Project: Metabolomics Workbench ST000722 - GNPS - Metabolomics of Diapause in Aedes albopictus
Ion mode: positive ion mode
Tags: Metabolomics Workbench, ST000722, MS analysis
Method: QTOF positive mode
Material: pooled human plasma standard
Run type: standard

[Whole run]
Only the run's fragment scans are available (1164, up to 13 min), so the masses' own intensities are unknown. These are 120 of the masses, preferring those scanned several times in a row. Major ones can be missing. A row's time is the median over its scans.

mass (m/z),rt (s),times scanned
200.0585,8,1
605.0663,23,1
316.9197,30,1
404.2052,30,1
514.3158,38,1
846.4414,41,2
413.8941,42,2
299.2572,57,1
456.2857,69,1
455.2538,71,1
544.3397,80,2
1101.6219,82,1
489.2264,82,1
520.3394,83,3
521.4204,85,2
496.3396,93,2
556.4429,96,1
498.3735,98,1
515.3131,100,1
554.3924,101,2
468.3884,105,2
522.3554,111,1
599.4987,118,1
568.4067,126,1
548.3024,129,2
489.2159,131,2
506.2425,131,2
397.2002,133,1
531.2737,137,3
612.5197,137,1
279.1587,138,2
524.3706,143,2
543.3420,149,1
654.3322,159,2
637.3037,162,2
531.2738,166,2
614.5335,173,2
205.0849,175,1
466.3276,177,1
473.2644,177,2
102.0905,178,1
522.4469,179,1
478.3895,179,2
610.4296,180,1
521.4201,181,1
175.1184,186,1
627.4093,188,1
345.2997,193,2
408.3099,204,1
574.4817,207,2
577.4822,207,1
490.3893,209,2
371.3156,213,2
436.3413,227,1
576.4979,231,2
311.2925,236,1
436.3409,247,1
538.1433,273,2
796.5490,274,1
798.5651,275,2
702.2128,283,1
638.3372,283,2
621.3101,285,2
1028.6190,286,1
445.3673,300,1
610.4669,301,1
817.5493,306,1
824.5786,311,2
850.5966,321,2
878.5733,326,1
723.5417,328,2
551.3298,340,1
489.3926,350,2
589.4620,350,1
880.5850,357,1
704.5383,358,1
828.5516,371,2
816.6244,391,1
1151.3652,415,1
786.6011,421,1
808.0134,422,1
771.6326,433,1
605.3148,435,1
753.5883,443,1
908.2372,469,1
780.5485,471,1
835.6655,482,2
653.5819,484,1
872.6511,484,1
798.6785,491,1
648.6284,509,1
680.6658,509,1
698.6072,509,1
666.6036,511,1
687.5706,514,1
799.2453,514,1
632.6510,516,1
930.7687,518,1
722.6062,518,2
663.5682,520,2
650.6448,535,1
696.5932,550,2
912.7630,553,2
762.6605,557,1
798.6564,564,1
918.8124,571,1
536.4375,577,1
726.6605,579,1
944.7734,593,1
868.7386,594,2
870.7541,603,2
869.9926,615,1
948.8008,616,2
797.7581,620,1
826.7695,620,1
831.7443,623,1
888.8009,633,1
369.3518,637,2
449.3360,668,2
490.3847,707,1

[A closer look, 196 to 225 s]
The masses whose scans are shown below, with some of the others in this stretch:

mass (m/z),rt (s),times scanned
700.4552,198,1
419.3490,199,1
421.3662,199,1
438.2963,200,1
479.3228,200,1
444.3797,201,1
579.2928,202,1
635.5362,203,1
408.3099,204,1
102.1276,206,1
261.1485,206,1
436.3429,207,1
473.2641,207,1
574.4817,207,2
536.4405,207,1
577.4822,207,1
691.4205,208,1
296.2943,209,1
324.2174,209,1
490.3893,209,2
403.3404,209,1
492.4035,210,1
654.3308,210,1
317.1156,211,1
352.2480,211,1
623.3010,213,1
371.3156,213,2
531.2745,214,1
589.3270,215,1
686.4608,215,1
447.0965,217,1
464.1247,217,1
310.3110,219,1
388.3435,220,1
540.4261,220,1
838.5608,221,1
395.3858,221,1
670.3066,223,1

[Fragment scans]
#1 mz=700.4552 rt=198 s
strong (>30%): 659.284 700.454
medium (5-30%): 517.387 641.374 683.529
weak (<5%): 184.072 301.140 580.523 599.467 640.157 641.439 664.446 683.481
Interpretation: Ion formula probably C35H68NNaO9P+.

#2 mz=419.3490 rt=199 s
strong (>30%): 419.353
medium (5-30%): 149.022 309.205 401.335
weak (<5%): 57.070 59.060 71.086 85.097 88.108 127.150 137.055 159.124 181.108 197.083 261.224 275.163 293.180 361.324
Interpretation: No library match. No confident formula. Small ions: 71.086 C5H11+, 59.060 C2H7N2+, 57.070 C4H9+.

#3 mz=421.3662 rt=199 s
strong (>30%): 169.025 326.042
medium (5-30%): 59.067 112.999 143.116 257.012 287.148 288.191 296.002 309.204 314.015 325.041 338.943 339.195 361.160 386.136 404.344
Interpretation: Ion formula probably C25H50NaO3+. Another ion of the same compound would help confirm this.

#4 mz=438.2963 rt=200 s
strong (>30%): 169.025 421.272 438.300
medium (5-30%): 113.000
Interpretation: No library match. Formula candidates: C21H45NO6P+ 0.34; C26H41NNaO3+ 0.10.

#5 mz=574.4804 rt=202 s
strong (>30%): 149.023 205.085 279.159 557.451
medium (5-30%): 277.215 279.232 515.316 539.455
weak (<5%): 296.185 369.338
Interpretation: Ion formula probably C36H64NO4+. (p = 0.65).
Peak formulas, by exact mass: m/z 149.023 C8H5O3+; m/z 205.085 C12H13O3+; m/z 277.215 C18H29O2+; m/z 279.159 C16H23O4+; m/z 279.232 C18H31O2+

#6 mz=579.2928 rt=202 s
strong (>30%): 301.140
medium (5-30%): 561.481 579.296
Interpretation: The ion is C32H44NaO8+. (p = 0.96).
Peak formulas, by exact mass: m/z 301.140 C16H22NaO4+; m/z 579.296 C32H44NaO8+ (precursor)

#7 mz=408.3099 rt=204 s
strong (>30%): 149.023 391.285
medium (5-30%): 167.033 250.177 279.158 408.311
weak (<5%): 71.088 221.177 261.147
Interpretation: C24H42NO4+; most likely C24H38O4 as [M+NH4]+. No structure assigned. (p = 0.87). Likely class: Benzene and substituted derivatives.
Peak formulas, by exact mass: m/z 149.023 C8H5O3+; m/z 167.033 C8H7O4+; m/z 279.158 C16H23O4+; m/z 391.285 C24H39O4+; m/z 408.311 C24H42NO4+ (precursor)

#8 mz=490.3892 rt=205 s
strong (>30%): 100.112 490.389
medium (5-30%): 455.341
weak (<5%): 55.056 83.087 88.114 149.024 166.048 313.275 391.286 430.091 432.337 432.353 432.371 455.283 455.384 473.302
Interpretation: Ion formula probably C30H52NO4+. This scan alone may not settle the call. (p = 0.69).
Peak formulas, by exact mass: m/z 100.112 C6H14N+; m/z 313.275 C22H35N+•; m/z 490.389 C30H52NO4+ (precursor)
Chance of each structure for C30H48O4 [M+NH4]+: Hederagenin, CC1(C)CCC2(C(=O)O)CCC3(C)C(=CCC4C5(C)CCC(O)C(C)(CO)C5CCC43C)C2C1 (0.14); other (0.86)

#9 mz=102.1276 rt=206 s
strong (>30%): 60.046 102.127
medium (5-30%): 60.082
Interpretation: Ion formula probably C6H16N+.

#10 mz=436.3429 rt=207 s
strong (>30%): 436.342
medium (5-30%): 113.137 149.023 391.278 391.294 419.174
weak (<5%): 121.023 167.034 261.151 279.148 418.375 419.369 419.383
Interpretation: C26H46NO4+; most likely C26H42O4 as [M+NH4]+. No structure assigned.

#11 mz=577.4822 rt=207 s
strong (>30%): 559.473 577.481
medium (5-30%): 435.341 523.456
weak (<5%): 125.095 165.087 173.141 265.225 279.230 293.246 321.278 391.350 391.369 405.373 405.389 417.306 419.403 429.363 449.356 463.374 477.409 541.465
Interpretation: C36H65O5+; most likely C36H64O5 as [M+H]+. No structure assigned. (p = 0.78).
Peak formulas, by exact mass: m/z 279.230 C18H31O2+; m/z 321.278 C21H37O2+; m/z 405.373 C27H49O2+; m/z 477.409 C34H53O+; m/z 559.473 C36H63O4+; m/z 577.481 C36H65O5+ (precursor)

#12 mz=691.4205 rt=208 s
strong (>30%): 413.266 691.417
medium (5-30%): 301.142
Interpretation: Ion formula probably C40H60NaO8+. This scan alone may not settle the call. (p = 0.76)

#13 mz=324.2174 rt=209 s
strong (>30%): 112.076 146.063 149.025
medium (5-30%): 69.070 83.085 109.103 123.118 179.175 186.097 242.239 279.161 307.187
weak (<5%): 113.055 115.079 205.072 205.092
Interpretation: Ion formula probably C18H30NO4+. This scan alone may not settle the call.

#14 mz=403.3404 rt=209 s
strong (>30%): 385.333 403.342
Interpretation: Tentatively [3-hydroxy-2,2-bis(hydroxymethyl)propyl] octadecanoate, CCCCCCCCCCCCCCCCCC(=O)OCC(CO)(CO)CO or a related isomer (C23H46O5, [M+H]+). (p = 0.51).
Peak formulas, by exact mass: m/z 385.333 C23H45O4+; m/z 403.342 C23H47O5+ (precursor)
Chance of each structure for C23H46O5 [M+H]+: [3-hydroxy-2,2-bis(hydroxymethyl)propyl] octadecanoate, CCCCCCCCCCCCCCCCCC(=O)OCC(CO)(CO)CO (0.22); CC(CCC(C(=O)OCC(CO)(CO)CO)C(C)CC(C)(C)C)CC(C)(C)C (0.06); other (0.72)

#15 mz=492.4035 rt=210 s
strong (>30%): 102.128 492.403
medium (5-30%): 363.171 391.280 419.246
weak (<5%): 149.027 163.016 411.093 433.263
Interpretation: Ion formula probably C30H54NO4+. This scan alone may not settle the call. (p = 0.70).
Peak formulas, by exact mass: m/z 102.128 C6H16N+; m/z 492.403 C30H54NO4+ (precursor)

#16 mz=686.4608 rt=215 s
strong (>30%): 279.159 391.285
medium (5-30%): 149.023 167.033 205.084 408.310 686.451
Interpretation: Ion formula probably C40H64NO8+. Another ion of the same compound would help confirm this. (p = 0.68).
Peak formulas, by exact mass: m/z 149.023 C8H5O3+; m/z 167.033 C8H7O4+; m/z 279.159 C16H23O4+; m/z 391.285 C24H39O4+; m/z 408.310 C24H42NO4+

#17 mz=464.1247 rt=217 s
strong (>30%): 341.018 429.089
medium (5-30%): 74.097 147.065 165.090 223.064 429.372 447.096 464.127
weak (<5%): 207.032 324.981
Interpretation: Likely siloxane background ion. (p = 0.95)

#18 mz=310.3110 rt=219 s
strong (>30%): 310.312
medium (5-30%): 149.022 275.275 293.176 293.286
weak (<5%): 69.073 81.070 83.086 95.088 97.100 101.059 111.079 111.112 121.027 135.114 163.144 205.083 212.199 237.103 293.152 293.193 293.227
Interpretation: Ion formula probably C20H40NO+.

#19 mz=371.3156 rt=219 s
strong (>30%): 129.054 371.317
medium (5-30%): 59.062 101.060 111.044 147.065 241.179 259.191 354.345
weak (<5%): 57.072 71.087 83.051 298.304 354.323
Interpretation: The ion is C22H43O4+. (p = 1.00). Likely class: Fatty Acyls.
Peak formulas, by exact mass: m/z 101.060 C5H9O2+; m/z 111.044 C6H7O2+; m/z 129.054 C6H9O3+; m/z 147.065 C6H11O4+; m/z 241.179 C14H25O3+; m/z 259.191 C14H27O4+; m/z 371.317 C22H43O4+ (precursor)

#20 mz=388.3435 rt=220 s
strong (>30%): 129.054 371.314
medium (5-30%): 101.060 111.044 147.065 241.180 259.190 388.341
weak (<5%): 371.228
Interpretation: Likely Di(2-ethylhexyl) adipate, CCCCC(CC)COC(=O)CCCCC(=O)OCC(CC)CCCC (C22H42O4, [M+NH4]+). (p = 0.85). Likely class: Fatty Acyls.
Peak formulas, by exact mass: m/z 101.060 C5H9O2+; m/z 111.044 C6H7O2+; m/z 129.054 C6H9O3+; m/z 147.065 C6H11O4+; m/z 259.190 C14H27O4+ from *OC(=O)CCCCC(=O)OCC(CC)CCCC; m/z 371.314 C22H43O4+; m/z 388.341 C22H46NO4+ (precursor)
Chance of each structure for C22H42O4 [M+NH4]+: Di(2-ethylhexyl) adipate, CCCCC(CC)COC(=O)CCCCC(=O)OCC(CC)CCCC (0.85); Dioctyl adipate, CCCCCCCCOC(=O)CCCCC(=O)OCCCCCCCC (0.07); other (0.08)

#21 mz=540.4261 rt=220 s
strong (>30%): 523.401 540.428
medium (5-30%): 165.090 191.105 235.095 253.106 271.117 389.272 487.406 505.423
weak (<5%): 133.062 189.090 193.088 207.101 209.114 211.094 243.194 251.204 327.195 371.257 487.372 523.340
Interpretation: Ion formula probably C31H58NO6+. (p = 0.69).
Peak formulas, by exact mass: m/z 165.090 C10H13O2+; m/z 189.090 C12H13O2+; m/z 191.105 C12H15O2+; m/z 207.101 C12H15O3+; m/z 235.095 C13H15O4+; m/z 243.194 C14H27O3+; m/z 253.106 C13H17O5+; m/z 271.117 C13H19O6+; m/z 523.401 C31H55O6+; m/z 540.428 C31H58NO6+ (precursor)

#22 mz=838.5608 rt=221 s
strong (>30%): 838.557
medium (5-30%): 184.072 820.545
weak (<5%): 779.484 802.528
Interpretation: C46H81NO10P+; most likely C46H80NO10P as [M+H]+. No structure assigned. (p = 0.79). Likely class: Glycerophospholipids.
Peak formulas, by exact mass: m/z 184.072 C5H15NO4P+; m/z 779.484 C43H72O10P+; m/z 820.545 C46H79NO9P+; m/z 838.557 C46H81NO10P+ (precursor)

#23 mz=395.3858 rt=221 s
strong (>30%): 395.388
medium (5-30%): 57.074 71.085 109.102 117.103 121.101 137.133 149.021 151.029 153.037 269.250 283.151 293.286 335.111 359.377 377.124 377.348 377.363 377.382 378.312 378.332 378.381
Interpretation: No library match. No confident formula. Small ions: 137.133 C10H17+, 121.101 C9H13+, 117.103 C5H13N2O+, 109.102 C8H13+, 71.085 C5H11+.

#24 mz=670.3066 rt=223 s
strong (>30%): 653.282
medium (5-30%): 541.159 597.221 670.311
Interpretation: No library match. Formula candidates: C36H43F3N3O6+ 0.11.

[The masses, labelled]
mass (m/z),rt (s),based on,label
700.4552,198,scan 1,tentatively C35H68NNaO9P+
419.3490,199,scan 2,unassigned
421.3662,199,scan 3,tentatively C25H50NaO3+
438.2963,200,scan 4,unassigned
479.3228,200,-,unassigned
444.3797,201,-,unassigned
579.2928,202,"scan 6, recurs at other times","C32H44NaO8+ (perhaps background, or a peak's tail)"
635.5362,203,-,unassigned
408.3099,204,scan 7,probably C24H38O4 [M+NH4]+
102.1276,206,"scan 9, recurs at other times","tentatively C6H16N+ (perhaps background, or a peak's tail)"
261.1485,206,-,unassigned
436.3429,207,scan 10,probably C26H42O4 [M+NH4]+
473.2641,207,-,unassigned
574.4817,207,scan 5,tentatively C36H64NO4+
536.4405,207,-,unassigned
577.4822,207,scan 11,probably C36H64O5 [M+H]+
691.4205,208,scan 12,tentatively C40H60NaO8+
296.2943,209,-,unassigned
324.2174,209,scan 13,tentatively C18H30NO4+
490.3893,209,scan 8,tentatively C30H52NO4+
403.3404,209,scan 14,"tentatively [3-hydroxy-2,2-bis(hydroxymethyl)propyl] octadecanoate or an isomer, C23H46O5 [M+H]+, usually a lab contaminant"
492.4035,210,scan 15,tentatively C30H54NO4+
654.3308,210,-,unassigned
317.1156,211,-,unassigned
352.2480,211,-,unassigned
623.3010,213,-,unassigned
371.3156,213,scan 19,C22H43O4+
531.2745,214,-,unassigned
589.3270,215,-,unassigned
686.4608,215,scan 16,tentatively C40H64NO8+
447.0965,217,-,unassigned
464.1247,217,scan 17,probably a siloxane background ion
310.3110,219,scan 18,tentatively C20H40NO+
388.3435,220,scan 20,"likely Di(2-ethylhexyl) adipate, C22H42O4 [M+NH4]+, usually a lab contaminant"
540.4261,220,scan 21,tentatively C31H58NO6+
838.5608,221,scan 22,probably C46H80NO10P [M+H]+
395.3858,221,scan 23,unassigned
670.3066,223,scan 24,unassigned